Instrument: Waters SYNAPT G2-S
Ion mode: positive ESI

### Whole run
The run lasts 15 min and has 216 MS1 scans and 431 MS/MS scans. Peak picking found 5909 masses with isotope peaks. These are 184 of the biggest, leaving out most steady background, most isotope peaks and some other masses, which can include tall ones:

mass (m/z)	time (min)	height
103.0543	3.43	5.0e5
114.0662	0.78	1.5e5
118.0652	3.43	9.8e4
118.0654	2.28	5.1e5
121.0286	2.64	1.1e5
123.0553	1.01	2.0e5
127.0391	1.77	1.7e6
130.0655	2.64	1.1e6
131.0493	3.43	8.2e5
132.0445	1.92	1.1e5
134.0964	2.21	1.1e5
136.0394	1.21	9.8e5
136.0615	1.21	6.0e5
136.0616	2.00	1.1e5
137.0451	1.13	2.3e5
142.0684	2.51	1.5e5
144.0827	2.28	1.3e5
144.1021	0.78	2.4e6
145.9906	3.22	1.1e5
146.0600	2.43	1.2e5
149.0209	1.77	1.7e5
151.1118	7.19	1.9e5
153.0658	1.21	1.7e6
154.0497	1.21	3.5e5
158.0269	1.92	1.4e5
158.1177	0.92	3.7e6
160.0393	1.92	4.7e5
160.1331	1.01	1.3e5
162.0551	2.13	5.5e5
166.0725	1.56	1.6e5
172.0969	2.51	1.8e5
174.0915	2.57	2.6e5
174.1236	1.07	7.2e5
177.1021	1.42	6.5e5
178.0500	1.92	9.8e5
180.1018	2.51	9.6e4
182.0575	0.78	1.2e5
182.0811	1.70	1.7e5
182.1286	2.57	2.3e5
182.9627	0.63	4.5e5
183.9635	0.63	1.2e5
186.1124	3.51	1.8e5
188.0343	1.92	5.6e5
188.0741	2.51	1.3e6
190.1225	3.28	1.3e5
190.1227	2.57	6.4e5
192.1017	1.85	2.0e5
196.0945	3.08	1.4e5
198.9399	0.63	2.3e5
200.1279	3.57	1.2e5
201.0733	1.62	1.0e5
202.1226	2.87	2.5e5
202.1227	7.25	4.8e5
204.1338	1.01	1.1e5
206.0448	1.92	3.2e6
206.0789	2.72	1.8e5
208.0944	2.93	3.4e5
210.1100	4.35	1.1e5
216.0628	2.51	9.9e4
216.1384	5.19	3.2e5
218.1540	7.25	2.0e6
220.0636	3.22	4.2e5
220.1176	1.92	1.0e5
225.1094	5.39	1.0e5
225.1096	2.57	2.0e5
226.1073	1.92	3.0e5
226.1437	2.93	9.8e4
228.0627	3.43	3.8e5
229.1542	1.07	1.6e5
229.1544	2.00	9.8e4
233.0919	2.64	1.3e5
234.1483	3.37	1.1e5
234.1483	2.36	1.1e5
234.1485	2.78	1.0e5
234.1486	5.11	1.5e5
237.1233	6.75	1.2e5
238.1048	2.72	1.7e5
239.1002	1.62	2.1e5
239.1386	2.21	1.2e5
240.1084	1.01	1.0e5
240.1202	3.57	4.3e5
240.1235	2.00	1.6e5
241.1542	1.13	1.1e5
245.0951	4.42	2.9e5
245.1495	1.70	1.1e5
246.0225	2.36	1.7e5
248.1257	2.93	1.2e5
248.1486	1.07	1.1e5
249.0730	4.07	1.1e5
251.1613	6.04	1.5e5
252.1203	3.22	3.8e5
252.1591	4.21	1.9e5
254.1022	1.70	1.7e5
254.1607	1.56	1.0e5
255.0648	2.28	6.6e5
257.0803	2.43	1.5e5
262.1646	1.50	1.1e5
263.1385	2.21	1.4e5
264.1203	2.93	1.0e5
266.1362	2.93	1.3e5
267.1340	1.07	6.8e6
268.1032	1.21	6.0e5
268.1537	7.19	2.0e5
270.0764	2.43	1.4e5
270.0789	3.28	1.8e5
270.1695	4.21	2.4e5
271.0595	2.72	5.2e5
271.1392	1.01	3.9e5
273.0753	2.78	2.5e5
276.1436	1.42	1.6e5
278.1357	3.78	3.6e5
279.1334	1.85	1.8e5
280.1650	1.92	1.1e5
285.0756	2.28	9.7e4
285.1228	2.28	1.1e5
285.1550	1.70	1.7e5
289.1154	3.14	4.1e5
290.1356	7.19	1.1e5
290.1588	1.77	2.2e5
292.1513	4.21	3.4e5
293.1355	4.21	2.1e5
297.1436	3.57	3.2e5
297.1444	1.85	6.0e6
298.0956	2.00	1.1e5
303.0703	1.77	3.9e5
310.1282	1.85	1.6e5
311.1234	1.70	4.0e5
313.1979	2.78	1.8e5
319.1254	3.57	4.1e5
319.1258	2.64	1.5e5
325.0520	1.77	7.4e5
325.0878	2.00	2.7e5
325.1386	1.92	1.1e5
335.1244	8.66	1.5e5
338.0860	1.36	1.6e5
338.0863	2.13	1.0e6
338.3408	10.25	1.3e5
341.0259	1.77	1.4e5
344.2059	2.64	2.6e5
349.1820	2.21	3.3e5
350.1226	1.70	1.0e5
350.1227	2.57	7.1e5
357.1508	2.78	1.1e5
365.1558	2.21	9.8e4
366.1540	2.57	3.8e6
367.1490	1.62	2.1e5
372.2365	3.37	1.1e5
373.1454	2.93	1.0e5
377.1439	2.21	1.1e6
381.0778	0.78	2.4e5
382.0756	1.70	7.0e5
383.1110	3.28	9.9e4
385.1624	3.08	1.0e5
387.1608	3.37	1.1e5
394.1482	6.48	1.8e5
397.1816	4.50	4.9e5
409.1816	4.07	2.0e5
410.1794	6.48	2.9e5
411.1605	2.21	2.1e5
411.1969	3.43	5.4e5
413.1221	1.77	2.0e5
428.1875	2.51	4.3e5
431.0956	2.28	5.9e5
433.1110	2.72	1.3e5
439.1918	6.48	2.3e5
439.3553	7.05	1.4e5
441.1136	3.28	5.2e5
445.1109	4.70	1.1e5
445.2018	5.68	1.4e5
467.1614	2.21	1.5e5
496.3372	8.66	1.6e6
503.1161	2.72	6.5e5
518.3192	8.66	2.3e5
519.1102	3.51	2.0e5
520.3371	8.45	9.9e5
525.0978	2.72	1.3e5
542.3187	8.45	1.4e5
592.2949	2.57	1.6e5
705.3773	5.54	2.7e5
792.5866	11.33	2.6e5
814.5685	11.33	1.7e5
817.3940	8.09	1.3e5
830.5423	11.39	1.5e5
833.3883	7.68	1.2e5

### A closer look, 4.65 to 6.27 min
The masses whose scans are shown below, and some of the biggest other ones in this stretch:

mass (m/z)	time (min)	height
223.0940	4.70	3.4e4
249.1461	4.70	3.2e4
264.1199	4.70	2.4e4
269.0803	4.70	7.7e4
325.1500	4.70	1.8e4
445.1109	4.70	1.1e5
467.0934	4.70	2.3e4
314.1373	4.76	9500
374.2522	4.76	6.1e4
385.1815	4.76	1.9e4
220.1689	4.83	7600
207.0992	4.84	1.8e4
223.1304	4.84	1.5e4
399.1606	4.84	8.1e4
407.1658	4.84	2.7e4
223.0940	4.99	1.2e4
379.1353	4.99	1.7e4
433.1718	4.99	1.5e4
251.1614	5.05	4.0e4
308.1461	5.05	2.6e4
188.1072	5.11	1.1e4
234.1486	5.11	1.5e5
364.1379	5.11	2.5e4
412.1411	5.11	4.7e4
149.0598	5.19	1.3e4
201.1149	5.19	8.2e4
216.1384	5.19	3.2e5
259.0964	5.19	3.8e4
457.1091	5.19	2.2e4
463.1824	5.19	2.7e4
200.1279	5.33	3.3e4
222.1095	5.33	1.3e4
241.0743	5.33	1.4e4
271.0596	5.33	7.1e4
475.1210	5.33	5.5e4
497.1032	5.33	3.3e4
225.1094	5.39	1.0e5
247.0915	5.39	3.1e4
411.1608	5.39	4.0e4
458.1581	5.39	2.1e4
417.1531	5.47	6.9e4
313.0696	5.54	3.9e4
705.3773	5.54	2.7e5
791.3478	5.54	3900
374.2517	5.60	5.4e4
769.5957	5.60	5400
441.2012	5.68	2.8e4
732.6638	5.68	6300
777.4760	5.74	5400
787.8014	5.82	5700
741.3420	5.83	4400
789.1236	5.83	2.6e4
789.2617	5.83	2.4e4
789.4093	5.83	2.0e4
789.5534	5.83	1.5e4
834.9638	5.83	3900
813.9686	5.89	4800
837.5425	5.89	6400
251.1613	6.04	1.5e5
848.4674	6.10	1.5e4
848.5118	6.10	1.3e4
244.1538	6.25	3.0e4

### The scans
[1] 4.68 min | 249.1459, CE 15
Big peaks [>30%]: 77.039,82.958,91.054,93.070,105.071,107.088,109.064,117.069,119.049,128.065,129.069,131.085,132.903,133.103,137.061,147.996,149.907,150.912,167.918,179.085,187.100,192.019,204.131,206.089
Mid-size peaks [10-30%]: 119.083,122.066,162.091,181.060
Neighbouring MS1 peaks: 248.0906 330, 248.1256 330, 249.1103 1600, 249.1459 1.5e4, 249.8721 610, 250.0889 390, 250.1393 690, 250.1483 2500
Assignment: Low-mass fragments fit 93.070 C7H9+.

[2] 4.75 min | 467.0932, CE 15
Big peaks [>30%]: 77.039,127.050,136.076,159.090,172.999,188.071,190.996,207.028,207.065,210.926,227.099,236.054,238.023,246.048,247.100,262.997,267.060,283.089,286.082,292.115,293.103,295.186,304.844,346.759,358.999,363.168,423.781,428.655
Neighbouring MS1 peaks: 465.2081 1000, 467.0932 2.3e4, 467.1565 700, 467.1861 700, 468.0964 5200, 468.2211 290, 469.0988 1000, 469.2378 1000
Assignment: Ion formula probably C22H20NaO10+. Another ion of the same compound would help confirm this.

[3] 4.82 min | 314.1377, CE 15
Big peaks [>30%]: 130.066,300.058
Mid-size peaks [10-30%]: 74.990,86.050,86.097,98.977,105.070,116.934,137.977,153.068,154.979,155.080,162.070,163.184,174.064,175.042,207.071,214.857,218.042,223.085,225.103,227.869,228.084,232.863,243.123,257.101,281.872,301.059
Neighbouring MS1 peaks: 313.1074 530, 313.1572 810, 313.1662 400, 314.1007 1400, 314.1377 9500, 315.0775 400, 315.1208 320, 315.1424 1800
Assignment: Low-mass fragments fit 130.066 C9H8N+, 105.070 C8H9+, 86.097 C5H12N+. Commonly read as 130.066 (indole methylene), 86.097 (leucine or isoleucine immonium), though other structures fit.

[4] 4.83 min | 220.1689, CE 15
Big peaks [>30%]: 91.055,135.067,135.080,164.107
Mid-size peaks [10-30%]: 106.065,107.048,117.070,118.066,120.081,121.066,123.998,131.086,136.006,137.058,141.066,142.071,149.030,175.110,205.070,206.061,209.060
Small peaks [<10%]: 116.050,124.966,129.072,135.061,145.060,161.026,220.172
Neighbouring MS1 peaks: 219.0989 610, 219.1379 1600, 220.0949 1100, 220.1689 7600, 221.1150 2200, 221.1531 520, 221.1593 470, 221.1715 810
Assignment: Mass differences fit C2H7N to 175.110, C4H8 to 164.107. Candidate ion formulas, none certain: C14H22NO+ 0.50. Top candidate: [M+H]+ of C14H21NO. Under C14H22NO+: peaks explained: 175.110 C12H15O+, 164.107 C10H14NO+, 135.080 C9H11O+, 131.086 C10H11+, 121.066 C8H9O+, 120.081 C8H10N+, 118.066 C8H8N+, 117.070 C9H9+, 116.050 C8H6N+, 107.048 C7H7O+, 106.065 C7H8N+, 91.055 C7H7+.

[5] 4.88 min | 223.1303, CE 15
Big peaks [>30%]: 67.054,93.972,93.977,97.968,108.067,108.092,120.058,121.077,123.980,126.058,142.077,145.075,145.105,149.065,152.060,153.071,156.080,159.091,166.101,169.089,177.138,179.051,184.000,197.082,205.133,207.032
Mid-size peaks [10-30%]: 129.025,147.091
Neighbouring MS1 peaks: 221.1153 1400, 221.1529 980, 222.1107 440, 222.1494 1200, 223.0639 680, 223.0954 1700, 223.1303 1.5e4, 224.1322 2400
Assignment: Ion formula probably C11H20NaO3+. Another ion of the same compound would help confirm this. Much of the strong signal is not assigned to this ion.

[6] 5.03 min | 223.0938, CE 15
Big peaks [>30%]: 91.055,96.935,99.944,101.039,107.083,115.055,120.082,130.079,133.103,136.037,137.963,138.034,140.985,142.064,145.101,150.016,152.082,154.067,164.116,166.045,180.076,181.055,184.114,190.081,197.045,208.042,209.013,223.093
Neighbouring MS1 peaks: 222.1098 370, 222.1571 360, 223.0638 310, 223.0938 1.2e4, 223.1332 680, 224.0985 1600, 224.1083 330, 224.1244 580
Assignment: No annotation.

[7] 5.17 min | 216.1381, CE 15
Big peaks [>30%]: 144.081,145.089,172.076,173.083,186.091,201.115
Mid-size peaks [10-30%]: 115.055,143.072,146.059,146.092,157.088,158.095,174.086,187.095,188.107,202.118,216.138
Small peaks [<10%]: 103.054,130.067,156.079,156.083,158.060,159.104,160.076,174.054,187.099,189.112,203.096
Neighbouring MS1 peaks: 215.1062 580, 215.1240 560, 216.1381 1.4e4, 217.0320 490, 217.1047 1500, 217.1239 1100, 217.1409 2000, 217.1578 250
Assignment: Composition C14H18NO+; not identified further. Estimated probability 0.98.
Fragment ions: 216.138 C14H18NO+ precursor; 188.107 C12H14NO+; 186.091 C12H12NO+; 172.076 C11H10NO+; 160.076 C10H10NO+; 158.095 C11H12N+; 158.060 C10H8NO+; 146.059 C9H8NO+; 144.081 C10H10N+; 115.055 C9H7+; 103.054 C8H7+

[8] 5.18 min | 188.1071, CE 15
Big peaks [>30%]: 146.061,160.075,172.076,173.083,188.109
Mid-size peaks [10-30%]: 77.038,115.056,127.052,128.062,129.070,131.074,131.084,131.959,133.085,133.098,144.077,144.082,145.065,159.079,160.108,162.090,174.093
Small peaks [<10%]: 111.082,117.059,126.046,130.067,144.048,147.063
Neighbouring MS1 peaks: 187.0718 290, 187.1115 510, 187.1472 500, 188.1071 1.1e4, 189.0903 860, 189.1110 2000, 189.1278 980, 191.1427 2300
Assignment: Ion formula probably C12H14NO+. Estimated probability 0.90.
Fragment ions: 188.109 C12H14NO+ precursor; 174.093 C11H12NO+; 172.076 C11H10NO+; 160.075 C10H10NO+; 159.079 C11H11O+; 146.061 C9H8NO+; 145.065 C10H9O+; 144.082 C10H10N+; 131.084 C10H11+; 129.070 C10H9+; 77.038 C6H5+

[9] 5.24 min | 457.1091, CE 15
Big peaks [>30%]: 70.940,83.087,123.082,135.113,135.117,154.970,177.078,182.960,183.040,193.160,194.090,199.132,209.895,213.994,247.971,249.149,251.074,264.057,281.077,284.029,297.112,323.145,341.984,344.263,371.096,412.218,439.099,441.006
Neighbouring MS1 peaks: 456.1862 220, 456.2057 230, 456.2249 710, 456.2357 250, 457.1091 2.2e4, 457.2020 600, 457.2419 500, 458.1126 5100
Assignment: Ion formula probably C21H22NaO10+. This scan alone may not settle the call. Much of the strong signal is not assigned to this ion.

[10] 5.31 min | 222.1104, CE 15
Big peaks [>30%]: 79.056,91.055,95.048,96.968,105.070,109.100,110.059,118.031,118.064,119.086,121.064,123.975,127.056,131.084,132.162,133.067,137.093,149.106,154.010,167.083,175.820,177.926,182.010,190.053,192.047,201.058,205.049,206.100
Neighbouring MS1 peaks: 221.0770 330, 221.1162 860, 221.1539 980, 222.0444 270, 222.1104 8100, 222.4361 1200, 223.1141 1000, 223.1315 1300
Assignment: Ion formula probably C10H17NNaO3+. Another ion of the same compound would help confirm this. Much of the strong signal is not assigned to this ion.

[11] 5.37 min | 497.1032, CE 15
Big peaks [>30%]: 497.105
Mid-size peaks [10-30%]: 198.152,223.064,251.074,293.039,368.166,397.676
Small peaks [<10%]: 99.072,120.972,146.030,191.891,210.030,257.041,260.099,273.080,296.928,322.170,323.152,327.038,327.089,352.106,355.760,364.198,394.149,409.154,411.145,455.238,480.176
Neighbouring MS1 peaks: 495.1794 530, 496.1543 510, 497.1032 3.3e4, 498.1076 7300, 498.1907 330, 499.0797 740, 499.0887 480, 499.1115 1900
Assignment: Ion formula probably C23H22NaO11+. Another ion of the same compound would help confirm this.

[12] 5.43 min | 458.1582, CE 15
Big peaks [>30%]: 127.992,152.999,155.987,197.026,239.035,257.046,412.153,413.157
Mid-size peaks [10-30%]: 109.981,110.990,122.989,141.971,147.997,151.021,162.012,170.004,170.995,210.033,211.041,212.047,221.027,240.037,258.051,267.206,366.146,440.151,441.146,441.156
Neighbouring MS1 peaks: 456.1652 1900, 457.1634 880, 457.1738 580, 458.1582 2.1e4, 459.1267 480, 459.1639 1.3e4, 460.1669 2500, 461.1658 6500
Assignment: Mass differences fit CH2O2 to 412.153.

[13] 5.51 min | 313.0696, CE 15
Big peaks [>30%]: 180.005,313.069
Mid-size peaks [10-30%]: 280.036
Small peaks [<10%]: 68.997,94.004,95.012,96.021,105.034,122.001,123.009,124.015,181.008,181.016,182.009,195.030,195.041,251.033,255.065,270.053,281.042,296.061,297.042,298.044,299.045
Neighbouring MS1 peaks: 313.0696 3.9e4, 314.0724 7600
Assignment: C17H13O6+; most likely C17H12O6 as [M+H]+. No structure assigned. Estimated probability 0.99.
Fragment ions: 313.069 C17H13O6+ precursor; 195.030 C9H7O5+
Chance of each structure for C17H12O6 [M+H]+: 20% Betavulgarin, COc1c2c(cc3occ(-c4ccccc4O)c(=O)c13)OCO2; 5% Irisone A, COc1ccccc1-c1coc2cc3c(c(O)c2c1=O)OCO3; 4% COc1c2c(cc3oc(-c4ccccc4O)cc(=O)c13)OCO2 (in silico); 71% none of these

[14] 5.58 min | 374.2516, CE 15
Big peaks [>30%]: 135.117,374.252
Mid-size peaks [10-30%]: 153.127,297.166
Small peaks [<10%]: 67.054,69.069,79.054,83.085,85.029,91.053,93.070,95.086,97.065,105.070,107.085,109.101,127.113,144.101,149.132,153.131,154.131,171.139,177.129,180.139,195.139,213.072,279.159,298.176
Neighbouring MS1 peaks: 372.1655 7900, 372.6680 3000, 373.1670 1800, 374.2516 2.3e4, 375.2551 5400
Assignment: C19H36NO6+; most likely C19H35NO6 as [M+H]+. No structure assigned. Estimated probability 0.93. Likely class: Fatty Acyls.
Fragment ions: 374.252 C19H36NO6+ precursor; 279.159 C16H23O4+; 195.139 C12H19O2+; 180.139 C11H18NO+; 171.139 C10H19O2+; 153.127 C10H17O+; 149.132 C11H17+; 144.101 C7H14NO2+; 135.117 C10H15+; 127.113 C8H15O+; 109.101 C8H13+; 107.085 C8H11+; 105.070 C8H9+; 97.065 C6H9O+; 95.086 C7H11+; 93.070 C7H9+; 91.053 C7H7+; 85.029 C4H5O2+; 83.085 C6H11+; 79.054 C6H7+; 69.069 C5H9+; 67.054 C5H7+

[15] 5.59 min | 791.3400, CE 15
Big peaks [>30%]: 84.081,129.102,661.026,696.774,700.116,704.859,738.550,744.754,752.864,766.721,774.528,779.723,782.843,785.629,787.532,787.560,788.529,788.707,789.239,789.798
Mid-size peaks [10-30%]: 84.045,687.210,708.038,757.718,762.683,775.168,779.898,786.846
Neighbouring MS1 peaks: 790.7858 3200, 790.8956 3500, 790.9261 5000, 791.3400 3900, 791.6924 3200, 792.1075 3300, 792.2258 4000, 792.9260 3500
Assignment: Low-mass fragments fit 84.081 C5H10N+, 84.045 C4H6NO+. Commonly read as 84.081 (lysine or pipecolate immonium), 84.045 (glutamate or glutamine fragment), though other structures fit. The spectrum may be mixed.

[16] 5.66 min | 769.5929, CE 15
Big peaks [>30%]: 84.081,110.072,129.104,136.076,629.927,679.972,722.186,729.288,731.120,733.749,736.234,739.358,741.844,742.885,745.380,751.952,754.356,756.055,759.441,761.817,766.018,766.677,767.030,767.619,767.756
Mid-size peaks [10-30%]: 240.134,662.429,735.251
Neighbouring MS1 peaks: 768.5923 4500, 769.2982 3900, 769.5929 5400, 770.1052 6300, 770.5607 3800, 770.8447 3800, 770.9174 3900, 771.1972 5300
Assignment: Low-mass fragments fit 129.104 C6H13N2O+, 84.081 C5H10N+. Commonly read as 84.081 (lysine or pipecolate immonium), though other structures fit. The spectrum may be mixed.

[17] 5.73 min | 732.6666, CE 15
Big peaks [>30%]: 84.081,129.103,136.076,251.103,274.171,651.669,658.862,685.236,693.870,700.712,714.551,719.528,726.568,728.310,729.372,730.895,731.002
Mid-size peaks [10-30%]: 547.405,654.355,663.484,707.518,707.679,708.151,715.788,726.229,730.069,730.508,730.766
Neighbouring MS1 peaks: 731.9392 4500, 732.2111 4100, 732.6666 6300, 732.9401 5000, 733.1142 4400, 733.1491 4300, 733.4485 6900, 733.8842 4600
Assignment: Low-mass fragments fit 84.081 C5H10N+. Commonly read as 84.081 (lysine or pipecolate immonium), though other structures fit. The spectrum may be mixed.

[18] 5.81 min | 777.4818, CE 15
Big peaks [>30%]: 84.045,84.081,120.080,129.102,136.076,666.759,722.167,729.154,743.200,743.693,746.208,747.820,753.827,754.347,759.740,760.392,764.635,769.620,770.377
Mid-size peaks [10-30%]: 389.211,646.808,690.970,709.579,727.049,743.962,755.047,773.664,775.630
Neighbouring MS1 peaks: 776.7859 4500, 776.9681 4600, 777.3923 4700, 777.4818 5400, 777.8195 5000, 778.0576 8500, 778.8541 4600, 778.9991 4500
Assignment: Low-mass fragments fit 84.081 C5H10N+, 84.045 C4H6NO+. Commonly read as 84.081 (lysine or pipecolate immonium), 84.045 (glutamate or glutamine fragment), though other structures fit. The spectrum may be mixed.

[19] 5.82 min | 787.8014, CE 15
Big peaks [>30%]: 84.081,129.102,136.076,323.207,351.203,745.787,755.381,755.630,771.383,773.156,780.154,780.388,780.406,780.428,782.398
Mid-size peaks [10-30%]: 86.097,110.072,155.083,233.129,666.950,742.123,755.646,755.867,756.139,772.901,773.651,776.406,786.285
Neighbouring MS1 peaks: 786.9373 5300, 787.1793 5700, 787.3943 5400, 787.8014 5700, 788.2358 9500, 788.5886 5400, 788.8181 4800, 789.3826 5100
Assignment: Mass differences fit C2H2O to 745.787. Low-mass fragments fit 86.097 C5H12N+, 84.081 C5H10N+. Commonly read as 86.097 (leucine or isoleucine immonium), 84.081 (lysine or pipecolate immonium), though other structures fit. The spectrum may be mixed.

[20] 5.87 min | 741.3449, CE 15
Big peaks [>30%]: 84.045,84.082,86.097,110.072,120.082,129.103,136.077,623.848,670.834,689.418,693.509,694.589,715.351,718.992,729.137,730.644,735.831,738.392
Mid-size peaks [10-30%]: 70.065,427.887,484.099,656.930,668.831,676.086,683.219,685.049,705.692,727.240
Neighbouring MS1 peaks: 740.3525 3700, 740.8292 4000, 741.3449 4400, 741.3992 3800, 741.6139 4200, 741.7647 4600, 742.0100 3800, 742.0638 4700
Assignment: Low-mass fragments fit 120.082 C8H10N+, 86.097 C5H12N+, 84.082 C5H10N+, 84.045 C4H6NO+, 70.065 C4H8N+. Commonly read as 120.082 (phenylalanine immonium), 86.097 (leucine or isoleucine immonium), 84.082 (lysine or pipecolate immonium), though other structures fit. The spectrum may be mixed.

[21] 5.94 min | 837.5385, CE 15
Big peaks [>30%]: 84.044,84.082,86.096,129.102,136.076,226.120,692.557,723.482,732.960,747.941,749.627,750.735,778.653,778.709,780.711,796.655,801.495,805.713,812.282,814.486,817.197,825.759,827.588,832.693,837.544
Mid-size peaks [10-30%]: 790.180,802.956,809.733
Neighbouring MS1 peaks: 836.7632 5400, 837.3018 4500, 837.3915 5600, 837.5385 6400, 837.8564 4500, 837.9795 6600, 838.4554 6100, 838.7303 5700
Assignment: Low-mass fragments fit 86.096 C5H12N+, 84.082 C5H10N+. Commonly read as 86.096 (leucine or isoleucine immonium), 84.082 (lysine or pipecolate immonium), though other structures fit. The spectrum may be mixed.

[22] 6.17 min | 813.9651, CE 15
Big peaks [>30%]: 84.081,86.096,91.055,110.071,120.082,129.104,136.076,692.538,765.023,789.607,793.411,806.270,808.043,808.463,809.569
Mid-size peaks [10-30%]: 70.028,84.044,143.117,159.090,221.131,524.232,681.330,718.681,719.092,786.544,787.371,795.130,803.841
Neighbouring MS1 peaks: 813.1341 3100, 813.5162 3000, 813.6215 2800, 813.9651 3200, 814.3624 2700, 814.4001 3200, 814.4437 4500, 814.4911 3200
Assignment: Low-mass fragments fit 129.104 C6H13N2O+, 91.055 C7H7+, 86.096 C5H12N+, 84.081 C5H10N+, 70.028 C3H4NO+. Commonly read as 91.055 (benzyl or tropylium), 86.096 (leucine or isoleucine immonium), 84.081 (lysine or pipecolate immonium), though other structures fit. The spectrum may be mixed.

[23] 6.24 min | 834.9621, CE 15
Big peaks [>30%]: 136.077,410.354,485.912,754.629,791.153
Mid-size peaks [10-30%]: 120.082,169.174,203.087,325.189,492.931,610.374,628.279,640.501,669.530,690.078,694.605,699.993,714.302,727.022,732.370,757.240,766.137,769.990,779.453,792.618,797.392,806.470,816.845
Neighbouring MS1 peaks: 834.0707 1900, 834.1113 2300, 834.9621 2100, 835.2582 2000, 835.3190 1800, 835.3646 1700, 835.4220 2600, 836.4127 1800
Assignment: Low-mass fragments fit 120.082 C8H10N+. Commonly read as 120.082 (phenylalanine immonium), though other structures fit. The spectrum may be mixed.

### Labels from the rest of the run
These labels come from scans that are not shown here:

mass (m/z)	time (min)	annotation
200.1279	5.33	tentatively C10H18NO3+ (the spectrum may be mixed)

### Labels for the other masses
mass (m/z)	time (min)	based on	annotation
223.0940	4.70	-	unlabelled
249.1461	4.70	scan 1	unlabelled
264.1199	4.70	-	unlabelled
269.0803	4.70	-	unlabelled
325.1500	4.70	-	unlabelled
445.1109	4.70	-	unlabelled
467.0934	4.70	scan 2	tentatively C22H20NaO10+
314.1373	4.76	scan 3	unlabelled
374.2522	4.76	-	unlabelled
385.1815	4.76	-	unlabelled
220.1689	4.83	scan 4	unlabelled
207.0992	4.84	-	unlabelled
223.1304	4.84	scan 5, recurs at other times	tentatively C11H20NaO3+ (the spectrum may be mixed) (perhaps background, or a peak's tail)
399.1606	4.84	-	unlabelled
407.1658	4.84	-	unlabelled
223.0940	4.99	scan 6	unlabelled
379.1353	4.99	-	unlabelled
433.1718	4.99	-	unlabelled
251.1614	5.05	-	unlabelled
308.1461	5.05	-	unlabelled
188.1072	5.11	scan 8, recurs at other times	tentatively C12H14NO+ (perhaps background, or a peak's tail)
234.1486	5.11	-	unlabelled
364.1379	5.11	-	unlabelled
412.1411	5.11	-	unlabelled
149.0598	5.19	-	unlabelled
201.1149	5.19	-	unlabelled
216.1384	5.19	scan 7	C14H18NO+
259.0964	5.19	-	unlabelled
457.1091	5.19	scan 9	tentatively C21H22NaO10+ (the spectrum may be mixed)
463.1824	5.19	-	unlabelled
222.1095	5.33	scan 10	tentatively C10H17NNaO3+ (the spectrum may be mixed)
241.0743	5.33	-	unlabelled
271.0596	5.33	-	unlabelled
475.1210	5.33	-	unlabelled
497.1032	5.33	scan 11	tentatively C23H22NaO11+
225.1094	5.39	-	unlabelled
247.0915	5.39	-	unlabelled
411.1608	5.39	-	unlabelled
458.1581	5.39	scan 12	unlabelled
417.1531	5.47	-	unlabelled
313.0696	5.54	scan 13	probably C17H12O6 [M+H]+
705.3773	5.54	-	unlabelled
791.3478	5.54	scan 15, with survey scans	probably an isotope peak of 790.8542
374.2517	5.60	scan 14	probably C19H35NO6 [M+H]+
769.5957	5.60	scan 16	unlabelled
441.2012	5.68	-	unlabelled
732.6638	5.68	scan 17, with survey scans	probably an isotope peak of 732.3278
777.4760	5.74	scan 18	unlabelled
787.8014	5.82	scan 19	unlabelled
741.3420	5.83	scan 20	unlabelled
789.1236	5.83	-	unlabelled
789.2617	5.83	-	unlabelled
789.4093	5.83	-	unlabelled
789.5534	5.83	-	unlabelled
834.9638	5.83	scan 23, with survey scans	probably an isotope peak of 834.6159
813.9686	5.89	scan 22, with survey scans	probably an isotope peak of 813.4592
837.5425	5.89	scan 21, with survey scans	probably an isotope peak of 837.0518
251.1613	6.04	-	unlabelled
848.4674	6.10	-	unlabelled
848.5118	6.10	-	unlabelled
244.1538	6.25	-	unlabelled